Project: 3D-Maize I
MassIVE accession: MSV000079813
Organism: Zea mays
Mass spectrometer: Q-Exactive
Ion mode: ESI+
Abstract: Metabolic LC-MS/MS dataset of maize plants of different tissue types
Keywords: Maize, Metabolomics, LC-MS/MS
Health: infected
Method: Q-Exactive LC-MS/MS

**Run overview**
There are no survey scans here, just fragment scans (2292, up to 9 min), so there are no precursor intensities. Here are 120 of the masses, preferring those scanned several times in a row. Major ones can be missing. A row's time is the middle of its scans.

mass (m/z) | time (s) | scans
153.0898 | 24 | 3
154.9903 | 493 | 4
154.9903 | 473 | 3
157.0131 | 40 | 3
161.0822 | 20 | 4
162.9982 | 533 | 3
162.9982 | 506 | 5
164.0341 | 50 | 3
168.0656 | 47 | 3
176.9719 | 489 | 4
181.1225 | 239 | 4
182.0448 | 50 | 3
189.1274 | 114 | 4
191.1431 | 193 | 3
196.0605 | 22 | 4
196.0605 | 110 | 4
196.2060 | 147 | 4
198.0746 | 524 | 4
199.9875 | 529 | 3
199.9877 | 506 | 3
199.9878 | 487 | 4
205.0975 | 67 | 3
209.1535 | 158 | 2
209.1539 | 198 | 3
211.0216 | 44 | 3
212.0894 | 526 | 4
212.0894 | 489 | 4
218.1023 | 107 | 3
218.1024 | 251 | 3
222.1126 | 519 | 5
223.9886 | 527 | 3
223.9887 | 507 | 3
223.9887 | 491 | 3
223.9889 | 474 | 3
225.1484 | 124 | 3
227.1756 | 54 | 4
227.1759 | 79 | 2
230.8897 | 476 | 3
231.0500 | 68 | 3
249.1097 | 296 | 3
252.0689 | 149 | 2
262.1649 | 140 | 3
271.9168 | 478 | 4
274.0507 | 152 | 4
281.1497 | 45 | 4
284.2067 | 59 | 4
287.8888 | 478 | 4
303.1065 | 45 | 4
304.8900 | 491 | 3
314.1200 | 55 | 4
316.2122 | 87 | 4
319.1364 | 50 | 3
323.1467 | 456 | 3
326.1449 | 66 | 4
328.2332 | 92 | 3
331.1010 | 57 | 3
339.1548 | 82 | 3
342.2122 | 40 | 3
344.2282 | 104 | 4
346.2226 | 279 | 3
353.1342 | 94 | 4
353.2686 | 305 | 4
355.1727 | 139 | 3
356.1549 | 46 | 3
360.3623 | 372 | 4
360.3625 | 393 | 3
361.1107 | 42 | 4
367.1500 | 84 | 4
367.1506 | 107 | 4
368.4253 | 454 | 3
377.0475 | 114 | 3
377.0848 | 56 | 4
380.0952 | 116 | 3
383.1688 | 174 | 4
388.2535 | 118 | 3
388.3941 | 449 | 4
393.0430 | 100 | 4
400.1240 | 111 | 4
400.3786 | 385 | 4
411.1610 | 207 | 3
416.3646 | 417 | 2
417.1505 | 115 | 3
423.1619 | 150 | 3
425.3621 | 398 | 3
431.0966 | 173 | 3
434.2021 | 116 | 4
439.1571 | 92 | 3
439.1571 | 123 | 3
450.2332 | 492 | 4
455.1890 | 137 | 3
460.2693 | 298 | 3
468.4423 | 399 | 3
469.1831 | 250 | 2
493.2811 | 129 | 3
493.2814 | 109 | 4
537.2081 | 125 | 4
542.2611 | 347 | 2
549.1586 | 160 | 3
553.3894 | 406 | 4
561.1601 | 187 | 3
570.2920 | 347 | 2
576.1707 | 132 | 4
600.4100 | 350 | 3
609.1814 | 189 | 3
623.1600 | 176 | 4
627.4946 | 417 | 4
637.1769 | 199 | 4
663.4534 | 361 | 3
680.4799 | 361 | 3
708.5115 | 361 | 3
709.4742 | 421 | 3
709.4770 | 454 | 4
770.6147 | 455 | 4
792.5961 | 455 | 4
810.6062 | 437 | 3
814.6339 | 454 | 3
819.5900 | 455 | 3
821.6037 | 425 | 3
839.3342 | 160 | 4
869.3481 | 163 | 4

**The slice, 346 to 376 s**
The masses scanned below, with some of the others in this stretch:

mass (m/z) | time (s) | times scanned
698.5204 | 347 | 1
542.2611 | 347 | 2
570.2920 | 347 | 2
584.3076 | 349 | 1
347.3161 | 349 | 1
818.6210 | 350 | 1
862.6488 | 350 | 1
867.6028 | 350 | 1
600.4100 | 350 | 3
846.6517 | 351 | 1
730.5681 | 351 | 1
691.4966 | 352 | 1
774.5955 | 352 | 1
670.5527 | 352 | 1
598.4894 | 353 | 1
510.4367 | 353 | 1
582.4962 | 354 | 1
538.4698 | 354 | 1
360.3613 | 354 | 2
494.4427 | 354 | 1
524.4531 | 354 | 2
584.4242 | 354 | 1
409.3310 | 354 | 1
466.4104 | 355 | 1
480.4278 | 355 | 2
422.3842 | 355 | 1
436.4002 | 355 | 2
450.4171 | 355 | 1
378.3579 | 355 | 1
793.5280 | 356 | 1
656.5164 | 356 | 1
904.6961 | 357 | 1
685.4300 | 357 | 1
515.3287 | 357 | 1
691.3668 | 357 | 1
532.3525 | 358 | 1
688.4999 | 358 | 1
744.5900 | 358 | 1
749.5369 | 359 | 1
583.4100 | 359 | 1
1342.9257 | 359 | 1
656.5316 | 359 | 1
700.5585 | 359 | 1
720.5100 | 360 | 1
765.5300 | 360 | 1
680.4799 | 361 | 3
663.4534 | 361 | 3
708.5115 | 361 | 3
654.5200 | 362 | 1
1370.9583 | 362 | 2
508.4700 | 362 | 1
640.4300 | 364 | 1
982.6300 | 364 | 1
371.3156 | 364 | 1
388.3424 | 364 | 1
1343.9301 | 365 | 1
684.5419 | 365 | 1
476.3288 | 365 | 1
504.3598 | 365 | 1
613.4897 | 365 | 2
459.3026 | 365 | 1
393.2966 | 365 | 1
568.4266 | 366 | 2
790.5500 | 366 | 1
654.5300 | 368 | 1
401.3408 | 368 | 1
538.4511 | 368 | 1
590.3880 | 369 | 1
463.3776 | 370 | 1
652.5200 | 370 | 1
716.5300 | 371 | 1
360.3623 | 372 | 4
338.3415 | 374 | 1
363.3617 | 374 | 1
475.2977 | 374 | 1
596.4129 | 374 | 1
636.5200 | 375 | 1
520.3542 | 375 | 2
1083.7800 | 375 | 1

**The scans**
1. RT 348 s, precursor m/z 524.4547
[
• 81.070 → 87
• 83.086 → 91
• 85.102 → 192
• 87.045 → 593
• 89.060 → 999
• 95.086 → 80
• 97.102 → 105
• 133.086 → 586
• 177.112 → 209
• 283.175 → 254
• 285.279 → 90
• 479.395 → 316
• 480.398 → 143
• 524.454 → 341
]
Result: Ion C28H62NO7+, likely [M+NH4]+ of C28H58O7; structure open.
Candidates for C28H58O7 [M+NH4]+, with the chance of each: CCCCCCCCCCCCCCCCOCCOCCOCCOCCOCCOCCO 50%; something else 50%
Annotated peaks: 81.070 C6H9+; 83.086 C6H11+; 85.102 C6H13+; 87.045 C4H7O2+; 95.086 C7H11+; 97.102 C7H13+; 283.175 C12H27O7+; 285.279 C18H37O2+; 479.395 C26H55O7+; 524.454 C28H62NO7+ precursor

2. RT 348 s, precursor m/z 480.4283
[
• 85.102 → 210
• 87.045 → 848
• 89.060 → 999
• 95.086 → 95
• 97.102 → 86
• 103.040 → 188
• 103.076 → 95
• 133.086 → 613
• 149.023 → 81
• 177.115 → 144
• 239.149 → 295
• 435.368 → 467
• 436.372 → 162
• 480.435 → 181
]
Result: Low-mass fragments fit 103.076 C5H11O2+, 103.040 C4H7O3+, 97.102 C7H13+, 95.086 C7H11+, 89.060 C4H9O2+, 87.045 C4H7O2+, 85.102 C6H13+.

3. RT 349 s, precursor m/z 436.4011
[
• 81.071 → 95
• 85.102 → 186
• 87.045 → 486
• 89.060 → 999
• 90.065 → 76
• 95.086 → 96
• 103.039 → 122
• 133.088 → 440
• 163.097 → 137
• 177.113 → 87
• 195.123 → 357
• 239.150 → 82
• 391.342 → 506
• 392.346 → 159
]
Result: Ion C24H54NO5+, likely [M+NH4]+ of C24H50O5; structure open. A better scan would help confirm this.
Candidates for C24H50O5 [M+NH4]+, with the chance of each: 2-[2-[2-(2-hexadecoxyethoxy)ethoxy]ethoxy]ethanol, CCCCCCCCCCCCCCCCOCCOCCOCCOCCO 36%; something else 64%
Annotated peaks: 81.071 C6H9+; 85.102 C6H13+; 87.045 C4H7O2+; 95.086 C7H11+; 103.039 C4H7O3+; 163.097 C7H15O4+; 195.123 C8H19O5+; 391.342 C22H47O5+

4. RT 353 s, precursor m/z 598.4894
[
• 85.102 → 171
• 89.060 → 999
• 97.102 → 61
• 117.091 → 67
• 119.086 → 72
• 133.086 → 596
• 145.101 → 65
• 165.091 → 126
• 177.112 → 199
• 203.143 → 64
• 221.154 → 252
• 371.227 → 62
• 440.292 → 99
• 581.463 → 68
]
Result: Ion C31H68NO9+, likely [M+NH4]+ of C31H64O9; structure open.
Candidates for C31H64O9 [M+NH4]+, with the chance of each: CCCCCCCCCCCCCCCOCCOCCOCCOCCOCCOCCOCCOCCO 43%; CC(C)CCCC(C)CCCC(C)CCOCCOCCOCCOCCOCCOCCOCCOCCO 5%; something else 52%
Annotated peaks: 85.102 C6H13+; 97.102 C7H13+; 117.091 C6H13O2+; 119.086 C9H11+; 145.101 C11H13+; 165.091 C10H13O2+; 203.143 C14H19O+; 221.154 C14H21O2+; 371.227 C16H35O9+; 581.463 C31H65O9+

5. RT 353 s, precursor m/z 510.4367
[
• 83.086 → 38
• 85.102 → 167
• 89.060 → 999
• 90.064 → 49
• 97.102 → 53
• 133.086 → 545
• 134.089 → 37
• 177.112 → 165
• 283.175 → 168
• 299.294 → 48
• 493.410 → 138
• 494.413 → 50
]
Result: [M+NH4]+ of C27H56O7; a weak lead is CCCCCCCCCCCCCCCOCCOCCOCCOCCOCCOCCO or something close to it. Likely class: Organooxygen compounds.
Annotated peaks: 85.102 C6H13+; 97.102 C7H13+; 283.175 C12H27O7+; 493.410 C27H57O7+

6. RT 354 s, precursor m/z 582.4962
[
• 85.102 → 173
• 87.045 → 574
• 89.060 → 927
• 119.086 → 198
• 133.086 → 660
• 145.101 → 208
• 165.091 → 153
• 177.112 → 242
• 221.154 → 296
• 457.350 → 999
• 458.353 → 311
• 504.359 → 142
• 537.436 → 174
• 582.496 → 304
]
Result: Ion C31H68NO8+, likely [M+NH4]+ of C31H64O8; structure open. A better scan would help confirm this.
Candidates for C31H64O8 [M+NH4]+, with the chance of each: CCCCCCCCCCCCCCCCCOCCOCCOCCOCCOCCOCCOCCO 29%; something else 71%
Annotated peaks: 85.102 C6H13+; 87.045 C4H7O2+; 119.086 C9H11+; 145.101 C11H13+; 165.091 C10H13O2+; 221.154 C14H21O2+; 537.436 C29H61O8+; 582.496 C31H68NO8+ precursor

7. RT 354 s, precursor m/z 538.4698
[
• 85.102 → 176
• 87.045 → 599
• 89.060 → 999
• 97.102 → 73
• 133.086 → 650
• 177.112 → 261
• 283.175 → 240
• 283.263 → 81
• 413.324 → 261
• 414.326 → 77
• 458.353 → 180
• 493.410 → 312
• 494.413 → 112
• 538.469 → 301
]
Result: Low-mass fragments fit 97.102 C7H13+, 89.060 C4H9O2+, 87.045 C4H7O2+, 85.102 C6H13+.

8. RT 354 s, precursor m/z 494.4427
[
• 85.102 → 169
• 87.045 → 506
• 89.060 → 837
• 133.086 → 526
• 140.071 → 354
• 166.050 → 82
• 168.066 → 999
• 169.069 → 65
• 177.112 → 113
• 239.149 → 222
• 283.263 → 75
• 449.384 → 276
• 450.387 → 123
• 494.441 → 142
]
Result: Precursor loses C2H7N to 449.384. Low-mass fragments fit 89.060 C4H9O2+, 87.045 C4H7O2+, 85.102 C6H13+.

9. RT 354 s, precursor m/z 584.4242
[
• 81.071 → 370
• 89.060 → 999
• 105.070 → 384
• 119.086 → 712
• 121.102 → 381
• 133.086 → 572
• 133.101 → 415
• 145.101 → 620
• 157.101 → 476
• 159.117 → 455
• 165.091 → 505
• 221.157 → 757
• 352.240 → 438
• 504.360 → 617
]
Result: Low-mass fragments fit 159.117 C12H15+, 157.101 C12H13+, 145.101 C11H13+, 133.101 C10H13+, 133.086 C6H13O3+, 121.102 C9H13+, 119.086 C9H11+, 105.070 C8H9+, 89.060 C4H9O2+, 81.071 C6H9+.

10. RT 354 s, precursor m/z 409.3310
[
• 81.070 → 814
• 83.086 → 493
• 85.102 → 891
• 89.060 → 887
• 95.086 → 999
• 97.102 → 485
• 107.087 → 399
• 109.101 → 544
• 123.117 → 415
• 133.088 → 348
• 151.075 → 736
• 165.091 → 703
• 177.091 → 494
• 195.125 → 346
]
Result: Ion C25H45O4+, likely [M+H]+ of C25H44O4; structure open.
Annotated peaks: 81.070 C6H9+; 83.086 C6H11+; 85.102 C6H13+; 95.086 C7H11+; 97.102 C7H13+; 109.101 C8H13+; 123.117 C9H15+; 151.075 C9H11O2+; 165.091 C10H13O2+; 177.091 C11H13O2+

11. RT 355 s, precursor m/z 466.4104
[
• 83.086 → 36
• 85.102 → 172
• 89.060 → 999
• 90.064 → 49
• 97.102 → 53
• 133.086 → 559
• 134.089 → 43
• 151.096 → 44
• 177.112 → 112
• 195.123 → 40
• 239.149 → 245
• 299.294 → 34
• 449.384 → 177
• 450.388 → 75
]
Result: [M+NH4]+ of C25H52O6; a weak lead is CCCCCCCCCCCCCCCOCCOCCOCCOCCOCCO or something close to it. Likely class: Organooxygen compounds.
Annotated peaks: 85.102 C6H13+; 97.102 C7H13+; 151.096 C6H15O4+; 195.123 C8H19O5+; 239.149 C10H23O6+; 449.384 C25H53O6+

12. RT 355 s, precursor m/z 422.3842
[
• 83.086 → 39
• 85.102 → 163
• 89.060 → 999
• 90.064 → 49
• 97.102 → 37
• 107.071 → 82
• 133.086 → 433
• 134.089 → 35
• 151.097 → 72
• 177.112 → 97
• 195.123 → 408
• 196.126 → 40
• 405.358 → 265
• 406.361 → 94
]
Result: [M+NH4]+ of C23H48O5; a weak lead is 2-[2-[2-(2-pentadecoxyethoxy)ethoxy]ethoxy]ethanol, CCCCCCCCCCCCCCCOCCOCCOCCOCCO or something close to it. Likely class: Organooxygen compounds.
Annotated peaks: 85.102 C6H13+; 107.071 C4H11O3+; 151.097 C6H15O4+; 195.123 C8H19O5+; 405.358 C23H49O5+

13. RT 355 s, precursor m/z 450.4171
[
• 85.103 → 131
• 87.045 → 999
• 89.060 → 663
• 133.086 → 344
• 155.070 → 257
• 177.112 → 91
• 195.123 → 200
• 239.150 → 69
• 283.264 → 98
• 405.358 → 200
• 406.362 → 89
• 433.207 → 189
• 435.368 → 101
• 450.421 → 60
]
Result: Low-mass fragments fit 89.060 C4H9O2+, 87.045 C4H7O2+.

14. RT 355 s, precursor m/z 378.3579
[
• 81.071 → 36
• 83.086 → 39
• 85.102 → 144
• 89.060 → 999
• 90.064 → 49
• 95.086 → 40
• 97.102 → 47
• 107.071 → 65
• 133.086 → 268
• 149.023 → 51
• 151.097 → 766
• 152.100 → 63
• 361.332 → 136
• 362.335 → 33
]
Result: [M+NH4]+ of C21H44O4; a weak lead is 2-[2-(2-pentadecoxyethoxy)ethoxy]ethanol, CCCCCCCCCCCCCCCOCCOCCOCCO or something close to it.
Annotated peaks: 85.102 C6H13+; 95.086 C7H11+; 97.102 C7H13+; 107.071 C4H11O3+; 151.097 C6H15O4+; 361.332 C21H45O4+

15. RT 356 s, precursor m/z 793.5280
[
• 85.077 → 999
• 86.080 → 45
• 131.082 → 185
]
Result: Low-mass fragments fit 131.082 C5H11N2O2+, 85.077 C4H9N2+.

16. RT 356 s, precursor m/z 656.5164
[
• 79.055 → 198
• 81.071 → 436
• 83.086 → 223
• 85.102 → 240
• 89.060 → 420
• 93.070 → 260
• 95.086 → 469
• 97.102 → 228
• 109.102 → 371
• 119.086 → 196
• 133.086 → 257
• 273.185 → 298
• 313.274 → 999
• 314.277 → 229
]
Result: Low-mass fragments fit 119.086 C9H11+, 109.102 C8H13+, 97.102 C7H13+, 95.086 C7H11+, 93.070 C7H9+, 89.060 C4H9O2+, 85.102 C6H13+, 83.086 C6H11+, 81.071 C6H9+, 79.055 C6H7+.

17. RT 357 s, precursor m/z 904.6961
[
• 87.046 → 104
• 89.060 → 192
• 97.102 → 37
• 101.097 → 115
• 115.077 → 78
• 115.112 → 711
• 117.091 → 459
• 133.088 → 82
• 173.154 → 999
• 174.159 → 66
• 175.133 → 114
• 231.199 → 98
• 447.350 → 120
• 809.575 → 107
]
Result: Tentative composition C46H98NO15+.
Candidates for C46H94O15 [M+NH4]+, with the chance of each: CCCCOCC(C)OCC(C)OCC(C)OCC(C)OCC(C)OCC(C)OCC(C)OCC(C)OCC(C)OCC(C)OCC(C)OCC(C)OCC(C)OCC(C)O 43%; CCCCOC(C)COC(C)COC(C)COC(C)COC(C)COC(C)COC(C)COC(C)COC(C)COC(C)COC(C)COC(C)COC(C)COC(C)CO 9%; something else 48%
Annotated peaks: 89.060 C4H9O2+; 101.097 C6H13O+; 115.112 C7H15O+; 117.091 C6H13O2+; 173.154 C10H21O2+; 175.133 C9H19O3+

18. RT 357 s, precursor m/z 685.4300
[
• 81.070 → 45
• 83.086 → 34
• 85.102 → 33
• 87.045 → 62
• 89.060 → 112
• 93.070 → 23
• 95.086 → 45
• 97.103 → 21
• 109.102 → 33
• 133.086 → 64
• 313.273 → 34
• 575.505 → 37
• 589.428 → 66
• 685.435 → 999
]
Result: Low-mass fragments fit 109.102 C8H13+, 95.086 C7H11+, 93.070 C7H9+, 89.060 C4H9O2+, 87.045 C4H7O2+, 85.102 C6H13+, 83.086 C6H11+, 81.070 C6H9+.

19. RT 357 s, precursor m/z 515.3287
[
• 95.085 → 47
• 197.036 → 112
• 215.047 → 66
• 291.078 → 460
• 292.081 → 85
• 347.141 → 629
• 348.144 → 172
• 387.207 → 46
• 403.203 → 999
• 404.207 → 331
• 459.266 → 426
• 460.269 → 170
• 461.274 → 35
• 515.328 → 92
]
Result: Ion C31H48O4P+, likely [M+H]+ of C31H47O4P; structure open.
Candidates for C31H47O4P [M+H]+, with the chance of each: CC(=O)CP(=O)(Oc1ccc(C(C)(C)C)cc1C(C)(C)C)Oc1ccc(C(C)(C)C)cc1C(C)(C)C (in silico) 6%; CC(C)(C)c1cc2c(c(C(C)(C)C)c1)OP(=O)(O)Oc1c(cc(C(C)(C)C)cc1C(C)(C)C)CCC2 6%; something else 88%
Annotated peaks: 95.085 C7H11+; 197.036 C9H10O3P+; 215.047 C9H12O4P+; 291.078 C15H16O4P+; 347.141 C19H24O4P+; 387.207 C23H32O3P+; 403.203 C23H32O4P+; 459.266 C27H40O4P+; 515.328 C31H48O4P+ precursor

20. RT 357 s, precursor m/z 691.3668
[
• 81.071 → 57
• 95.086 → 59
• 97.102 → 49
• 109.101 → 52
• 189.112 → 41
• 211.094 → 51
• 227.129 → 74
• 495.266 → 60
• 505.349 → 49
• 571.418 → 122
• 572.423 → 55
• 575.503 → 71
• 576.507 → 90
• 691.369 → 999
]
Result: Tentative composition C35H56NaO12+.

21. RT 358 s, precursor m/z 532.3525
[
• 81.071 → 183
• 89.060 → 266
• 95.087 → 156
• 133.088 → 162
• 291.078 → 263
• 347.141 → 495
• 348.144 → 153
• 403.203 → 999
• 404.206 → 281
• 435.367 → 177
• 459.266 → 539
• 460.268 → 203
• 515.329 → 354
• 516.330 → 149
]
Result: Ion formula C24H54NO9S+; adduct and structure open. A better scan would help confirm this.

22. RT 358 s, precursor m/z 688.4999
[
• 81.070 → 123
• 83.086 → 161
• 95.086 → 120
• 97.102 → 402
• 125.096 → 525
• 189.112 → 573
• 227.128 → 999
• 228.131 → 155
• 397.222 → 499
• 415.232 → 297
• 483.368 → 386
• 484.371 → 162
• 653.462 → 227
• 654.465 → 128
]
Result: Tentative composition C37H70NO10+.
Annotated peaks: 81.070 C6H9+; 83.086 C6H11+; 95.086 C7H11+; 97.102 C7H13+; 125.096 C8H13O+; 189.112 C9H17O4+; 227.128 C12H19O4+; 415.232 C21H35O8+; 483.368 C28H51O6+; 653.462 C37H65O9+

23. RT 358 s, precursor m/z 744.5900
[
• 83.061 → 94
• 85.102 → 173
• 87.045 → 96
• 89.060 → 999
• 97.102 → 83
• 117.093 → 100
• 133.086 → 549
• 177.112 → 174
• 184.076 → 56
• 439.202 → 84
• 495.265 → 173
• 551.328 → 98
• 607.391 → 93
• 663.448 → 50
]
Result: Low-mass fragments fit 97.102 C7H13+, 89.060 C4H9O2+, 85.102 C6H13+, 83.061 C4H7N2+.

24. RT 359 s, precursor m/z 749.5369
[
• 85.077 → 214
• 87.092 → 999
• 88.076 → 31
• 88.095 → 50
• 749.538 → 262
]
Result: Tentative composition C38H78NaO12+. This ion alone may not settle the call. Much of the strong signal is not assigned to this ion.

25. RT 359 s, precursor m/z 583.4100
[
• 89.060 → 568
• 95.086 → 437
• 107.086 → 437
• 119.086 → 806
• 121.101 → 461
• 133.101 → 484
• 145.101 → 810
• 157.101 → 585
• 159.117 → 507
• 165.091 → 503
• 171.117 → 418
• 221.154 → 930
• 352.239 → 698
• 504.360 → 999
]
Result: Low-mass fragments fit 171.117 C13H15+, 159.117 C12H15+, 157.101 C12H13+, 145.101 C11H13+, 133.101 C10H13+, 121.101 C9H13+, 119.086 C9H11+, 107.086 C8H11+, 95.086 C7H11+, 89.060 C4H9O2+.

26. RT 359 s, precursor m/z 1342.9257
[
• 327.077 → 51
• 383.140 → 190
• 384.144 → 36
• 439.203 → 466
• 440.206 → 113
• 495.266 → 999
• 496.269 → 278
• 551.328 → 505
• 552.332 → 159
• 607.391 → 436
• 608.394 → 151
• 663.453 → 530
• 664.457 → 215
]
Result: Tentative composition C84H130NO8P2+. This ion alone may not settle the call.

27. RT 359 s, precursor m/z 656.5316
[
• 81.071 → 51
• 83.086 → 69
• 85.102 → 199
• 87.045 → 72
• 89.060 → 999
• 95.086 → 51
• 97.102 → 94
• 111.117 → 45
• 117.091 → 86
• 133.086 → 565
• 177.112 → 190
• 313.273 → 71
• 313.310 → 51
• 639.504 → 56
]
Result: [M+NH4]+ of C34H70O10; a weak lead is CCCCCCCCCCCCCCCCOCCOCCOCCOCCOCCOCCOCCOCCOCCO or something close to it. Likely class: Organooxygen compounds.
Annotated peaks: 81.071 C6H9+; 83.086 C6H11+; 85.102 C6H13+; 87.045 C4H7O2+; 95.086 C7H11+; 97.102 C7H13+; 111.117 C8H15+; 117.091 C6H13O2+; 313.273 C19H37O3+; 313.310 C20H41O2+; 639.504 C34H71O10+

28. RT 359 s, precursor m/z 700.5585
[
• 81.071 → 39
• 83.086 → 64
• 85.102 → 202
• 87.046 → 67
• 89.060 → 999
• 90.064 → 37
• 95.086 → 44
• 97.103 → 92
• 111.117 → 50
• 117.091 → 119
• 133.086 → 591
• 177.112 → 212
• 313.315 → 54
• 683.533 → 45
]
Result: [M+NH4]+ of C36H74O11; a weak lead is CCCCCCCCCCCCCCCCOCCOCCOCCOCCOCCOCCOCCOCCOCCOCCO or something close to it. Likely class: Organooxygen compounds.
Annotated peaks: 83.086 C6H11+; 85.102 C6H13+; 89.060 C4H9O2+; 95.086 C7H11+; 111.117 C8H15+; 117.091 C6H13O2+; 133.086 C6H13O3+; 177.112 C8H17O4+; 683.533 C36H75O11+

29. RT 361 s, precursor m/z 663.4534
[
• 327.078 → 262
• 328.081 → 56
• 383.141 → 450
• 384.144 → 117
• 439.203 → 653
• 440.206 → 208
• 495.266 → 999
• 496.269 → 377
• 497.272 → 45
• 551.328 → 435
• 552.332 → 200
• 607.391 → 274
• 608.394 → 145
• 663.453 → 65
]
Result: C42H63O4P, seen as [M+H]+. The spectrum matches Tris(2,4-di-tert-butylphenyl)phosphate, CC(C)(C)c1ccc(OP(=O)(Oc2ccc(C(C)(C)C)cc2C(C)(C)C)Oc2ccc(C(C)(C)C)cc2C(C)(C)C)c(C(C)(C)C)c1 (MSI level 2).
Annotated peaks: 327.078 C18H16O4P+; 383.141 C22H24O4P+; 439.203 C26H32O4P+; 495.266 C30H40O4P+; 551.328 C34H48O4P+; 607.391 C38H56O4P+; 663.453 C42H64O4P+ precursor

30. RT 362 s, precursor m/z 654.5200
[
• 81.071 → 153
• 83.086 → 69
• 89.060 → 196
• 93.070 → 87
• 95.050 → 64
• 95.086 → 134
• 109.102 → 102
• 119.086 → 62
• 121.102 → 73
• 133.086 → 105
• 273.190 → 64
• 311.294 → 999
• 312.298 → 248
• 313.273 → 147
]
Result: Low-mass fragments fit 121.102 C9H13+, 119.086 C9H11+, 109.102 C8H13+, 95.086 C7H11+, 95.050 C6H7O+, 93.070 C7H9+, 89.060 C4H9O2+, 83.086 C6H11+, 81.071 C6H9+.

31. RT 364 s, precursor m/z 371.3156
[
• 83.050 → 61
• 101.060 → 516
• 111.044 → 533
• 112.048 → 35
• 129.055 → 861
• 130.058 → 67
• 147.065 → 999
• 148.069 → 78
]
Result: C22H42O4, [M+H]+: Di(2-ethylhexyl) adipate or an isomer (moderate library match). CCCCC(CC)COC(=O)CCCCC(=O)OCC(CC)CCCC. (Lipids and lipid-like molecules > Fatty Acyls).
Annotated peaks: 101.060 C5H9O2+; 111.044 C6H7O2+; 129.055 C6H9O3+; 147.065 C6H11O4+

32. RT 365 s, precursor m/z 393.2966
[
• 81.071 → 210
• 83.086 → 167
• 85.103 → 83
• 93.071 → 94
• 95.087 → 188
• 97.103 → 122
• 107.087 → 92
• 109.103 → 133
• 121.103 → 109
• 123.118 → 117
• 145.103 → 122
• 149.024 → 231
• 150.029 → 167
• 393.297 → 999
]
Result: Appears at about the same time as scan 31, and together they fit one molecule, C22H42O4, as [M+H]+ there and [M+Na]+ here. The ion is then C22H42NaO4+.

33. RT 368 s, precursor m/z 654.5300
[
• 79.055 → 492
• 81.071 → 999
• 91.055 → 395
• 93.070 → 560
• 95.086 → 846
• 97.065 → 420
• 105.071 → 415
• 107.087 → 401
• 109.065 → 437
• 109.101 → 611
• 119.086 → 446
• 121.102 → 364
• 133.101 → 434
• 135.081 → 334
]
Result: Tentative composition C38H72NO7+. This ion alone may not settle the call.
Annotated peaks: 79.055 C6H7+; 81.071 C6H9+; 91.055 C7H7+; 93.070 C7H9+; 95.086 C7H11+; 97.065 C6H9O+; 109.065 C7H9O+; 109.101 C8H13+; 119.086 C9H11+; 121.102 C9H13+; 133.101 C10H13+; 135.081 C9H11O+

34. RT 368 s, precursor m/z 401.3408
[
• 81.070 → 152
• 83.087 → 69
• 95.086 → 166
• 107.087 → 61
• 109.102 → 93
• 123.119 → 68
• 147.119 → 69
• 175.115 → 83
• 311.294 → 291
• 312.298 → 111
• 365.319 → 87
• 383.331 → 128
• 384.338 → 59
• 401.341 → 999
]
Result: Precursor loses H2O to 383.331, 2 H2O to 365.319. Formula candidates: C27H45O2+, score 0.95. If C27H45O2+: peaks explained: 383.331 C27H43O+, 365.319 C27H41+, 311.294 C20H39O2+, 109.102 C8H13+, 95.086 C7H11+, 81.070 C6H9+.

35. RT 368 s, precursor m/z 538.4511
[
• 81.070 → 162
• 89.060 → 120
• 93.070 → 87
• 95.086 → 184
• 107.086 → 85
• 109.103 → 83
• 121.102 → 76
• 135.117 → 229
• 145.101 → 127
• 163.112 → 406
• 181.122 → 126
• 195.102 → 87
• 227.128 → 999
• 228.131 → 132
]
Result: Low-mass fragments fit 145.101 C11H13+, 135.117 C10H15+, 121.102 C9H13+, 107.086 C8H11+, 95.086 C7H11+, 93.070 C7H9+, 89.060 C4H9O2+, 81.070 C6H9+.

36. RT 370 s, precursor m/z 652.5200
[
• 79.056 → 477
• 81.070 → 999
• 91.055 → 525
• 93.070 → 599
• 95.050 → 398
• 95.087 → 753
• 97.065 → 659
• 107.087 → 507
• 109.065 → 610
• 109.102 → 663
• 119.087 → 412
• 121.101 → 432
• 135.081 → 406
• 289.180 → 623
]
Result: Low-mass fragments fit 121.101 C9H13+, 109.102 C8H13+, 109.065 C7H9O+, 97.065 C6H9O+, 95.050 C6H7O+, 93.070 C7H9+, 91.055 C7H7+, 81.070 C6H9+.

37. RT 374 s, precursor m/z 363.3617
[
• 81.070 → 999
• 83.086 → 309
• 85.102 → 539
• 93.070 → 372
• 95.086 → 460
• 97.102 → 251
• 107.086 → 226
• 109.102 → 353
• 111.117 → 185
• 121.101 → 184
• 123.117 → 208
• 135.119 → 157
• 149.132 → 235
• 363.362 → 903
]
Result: Ion formula C25H47O+; adduct and structure open.
Annotated peaks: 81.070 C6H9+; 83.086 C6H11+; 85.102 C6H13+; 93.070 C7H9+; 95.086 C7H11+; 97.102 C7H13+; 107.086 C8H11+; 109.102 C8H13+; 111.117 C8H15+; 121.101 C9H13+; 123.117 C9H15+; 149.132 C11H17+; 363.362 C25H47O+ precursor

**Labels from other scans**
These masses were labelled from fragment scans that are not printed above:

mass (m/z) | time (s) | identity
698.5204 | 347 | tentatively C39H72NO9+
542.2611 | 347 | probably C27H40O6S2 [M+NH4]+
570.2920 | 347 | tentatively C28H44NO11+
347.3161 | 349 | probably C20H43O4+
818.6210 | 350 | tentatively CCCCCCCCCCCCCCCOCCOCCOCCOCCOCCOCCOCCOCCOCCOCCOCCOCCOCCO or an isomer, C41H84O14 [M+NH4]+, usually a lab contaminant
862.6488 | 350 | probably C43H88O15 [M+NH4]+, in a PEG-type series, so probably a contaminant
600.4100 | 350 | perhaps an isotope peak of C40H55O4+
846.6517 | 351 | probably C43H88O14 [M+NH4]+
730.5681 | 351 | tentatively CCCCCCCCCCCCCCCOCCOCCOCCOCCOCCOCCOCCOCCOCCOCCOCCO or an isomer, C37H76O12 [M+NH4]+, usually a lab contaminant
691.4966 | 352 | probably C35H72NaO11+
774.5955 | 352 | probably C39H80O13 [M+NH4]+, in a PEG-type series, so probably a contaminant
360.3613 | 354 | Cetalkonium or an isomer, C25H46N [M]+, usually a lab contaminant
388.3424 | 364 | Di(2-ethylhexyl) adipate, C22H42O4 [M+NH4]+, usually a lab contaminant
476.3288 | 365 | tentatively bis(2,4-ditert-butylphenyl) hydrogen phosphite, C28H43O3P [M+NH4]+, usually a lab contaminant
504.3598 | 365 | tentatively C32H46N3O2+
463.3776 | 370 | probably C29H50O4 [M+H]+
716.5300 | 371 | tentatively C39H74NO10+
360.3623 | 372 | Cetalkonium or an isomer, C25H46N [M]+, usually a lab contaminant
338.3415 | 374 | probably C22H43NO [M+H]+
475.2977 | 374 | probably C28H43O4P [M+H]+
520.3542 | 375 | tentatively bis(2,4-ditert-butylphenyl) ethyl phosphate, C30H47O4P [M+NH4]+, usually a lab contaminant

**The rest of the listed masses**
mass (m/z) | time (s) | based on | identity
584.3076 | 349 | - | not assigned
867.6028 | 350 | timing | probably [M+Na]+ of the molecule that gives 862.6488 (C43H88O15), in a PEG-type series, so probably a contaminant
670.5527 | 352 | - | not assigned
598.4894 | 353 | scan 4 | probably C31H64O9 [M+NH4]+, in a PEG-type series, so probably a contaminant
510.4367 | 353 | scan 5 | tentatively CCCCCCCCCCCCCCCOCCOCCOCCOCCOCCOCCO or an isomer, C27H56O7 [M+NH4]+, usually a lab contaminant
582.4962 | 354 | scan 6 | probably C31H64O8 [M+NH4]+, in a PEG-type series, so probably a contaminant
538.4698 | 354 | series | likely a PEG-type polymer or detergent, one of a series with steps of C2H4O
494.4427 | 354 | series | likely a PEG-type polymer or detergent, one of a series with steps of C2H4O
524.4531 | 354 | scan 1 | probably C28H58O7 [M+NH4]+
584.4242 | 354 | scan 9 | not assigned
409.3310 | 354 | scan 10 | probably C25H44O4 [M+H]+
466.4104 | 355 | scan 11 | tentatively CCCCCCCCCCCCCCCOCCOCCOCCOCCOCCO or an isomer, C25H52O6 [M+NH4]+, usually a lab contaminant
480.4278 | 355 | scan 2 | not assigned
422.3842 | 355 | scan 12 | tentatively 2-[2-[2-(2-pentadecoxyethoxy)ethoxy]ethoxy]ethanol or an isomer, C23H48O5 [M+NH4]+, usually a lab contaminant
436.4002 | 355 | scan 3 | probably C24H50O5 [M+NH4]+
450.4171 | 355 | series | likely a PEG-type polymer or detergent, one of a series with steps of C2H4O
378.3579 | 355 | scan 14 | tentatively 2-[2-(2-pentadecoxyethoxy)ethoxy]ethanol or an isomer, C21H44O4 [M+NH4]+, usually a lab contaminant
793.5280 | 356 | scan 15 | not assigned
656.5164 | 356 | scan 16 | not assigned
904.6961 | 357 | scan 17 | tentatively C46H98NO15+
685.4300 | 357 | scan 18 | not assigned
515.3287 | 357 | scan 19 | probably C31H47O4P [M+H]+
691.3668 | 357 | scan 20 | tentatively C35H56NaO12+
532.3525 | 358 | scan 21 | probably C24H54NO9S+
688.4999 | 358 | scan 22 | tentatively C37H70NO10+
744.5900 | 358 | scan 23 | not assigned
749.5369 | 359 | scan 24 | tentatively C38H78NaO12+ (the spectrum may be mixed)
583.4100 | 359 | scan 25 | not assigned
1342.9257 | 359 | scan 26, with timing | probably [2M+NH4]+ of the molecule that gives 663.4534 (putatively Tris(2,4-di-tert-butylphenyl)phosphate), usually a lab contaminant
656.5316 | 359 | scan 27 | tentatively CCCCCCCCCCCCCCCCOCCOCCOCCOCCOCCOCCOCCOCCOCCO or an isomer, C34H70O10 [M+NH4]+, usually a lab contaminant
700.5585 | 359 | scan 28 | tentatively CCCCCCCCCCCCCCCCOCCOCCOCCOCCOCCOCCOCCOCCOCCOCCO or an isomer, C36H74O11 [M+NH4]+, usually a lab contaminant
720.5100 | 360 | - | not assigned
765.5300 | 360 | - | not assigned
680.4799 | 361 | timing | probably [M+NH4]+ of the molecule that gives 663.4534 (putatively Tris(2,4-di-tert-butylphenyl)phosphate), usually a lab contaminant
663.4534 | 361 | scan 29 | putatively Tris(2,4-di-tert-butylphenyl)phosphate, C42H63O4P [M+H]+, usually a lab contaminant
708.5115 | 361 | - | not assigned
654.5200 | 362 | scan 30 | not assigned
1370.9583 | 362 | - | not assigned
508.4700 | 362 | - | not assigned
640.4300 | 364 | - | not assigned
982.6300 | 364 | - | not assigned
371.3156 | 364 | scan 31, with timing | probably [M+H]+ of the molecule that gives 388.3424 (Di(2-ethylhexyl) adipate), usually a lab contaminant
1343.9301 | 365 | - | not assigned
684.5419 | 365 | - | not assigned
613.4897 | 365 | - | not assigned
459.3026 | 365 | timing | probably [M+H]+ of the molecule that gives 476.3288 (C28H43O3P), usually a lab contaminant
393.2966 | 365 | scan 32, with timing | probably [M+Na]+ of the molecule that gives 388.3424 (Di(2-ethylhexyl) adipate), usually a lab contaminant
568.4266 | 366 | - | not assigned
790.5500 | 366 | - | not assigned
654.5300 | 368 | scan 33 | tentatively C38H72NO7+
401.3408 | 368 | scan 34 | not assigned
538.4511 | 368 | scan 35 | not assigned
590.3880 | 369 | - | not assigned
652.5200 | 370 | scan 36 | not assigned
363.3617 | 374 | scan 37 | C25H47O+
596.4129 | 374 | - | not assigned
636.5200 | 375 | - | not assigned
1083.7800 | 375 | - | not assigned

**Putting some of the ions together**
- At 350 s, 2 masses probably come from one molecule, C43H88O15, in a PEG-type series, so probably a contaminant: 862.6488 [M+NH4]+ and 867.6028 [M+Na]+.
- At 361 s, 3 masses probably come from one molecule, putatively Tris(2,4-di-tert-butylphenyl)phosphate (C42H63O4P), usually a lab contaminant: 663.4534 [M+H]+, 680.4799 [M+NH4]+ and 1342.9257 [2M+NH4]+.
- At 364 s, 3 masses probably come from one molecule, Di(2-ethylhexyl) adipate (C22H42O4), usually a lab contaminant: 388.3424 [M+NH4]+, 371.3156 [M+H]+ and 393.2966 [M+Na]+.
- At 365 s, 2 masses probably come from one molecule, tentatively bis(2,4-ditert-butylphenyl) hydrogen phosphite (C28H43O3P), usually a lab contaminant: 476.3288 [M+NH4]+ and 459.3026 [M+H]+.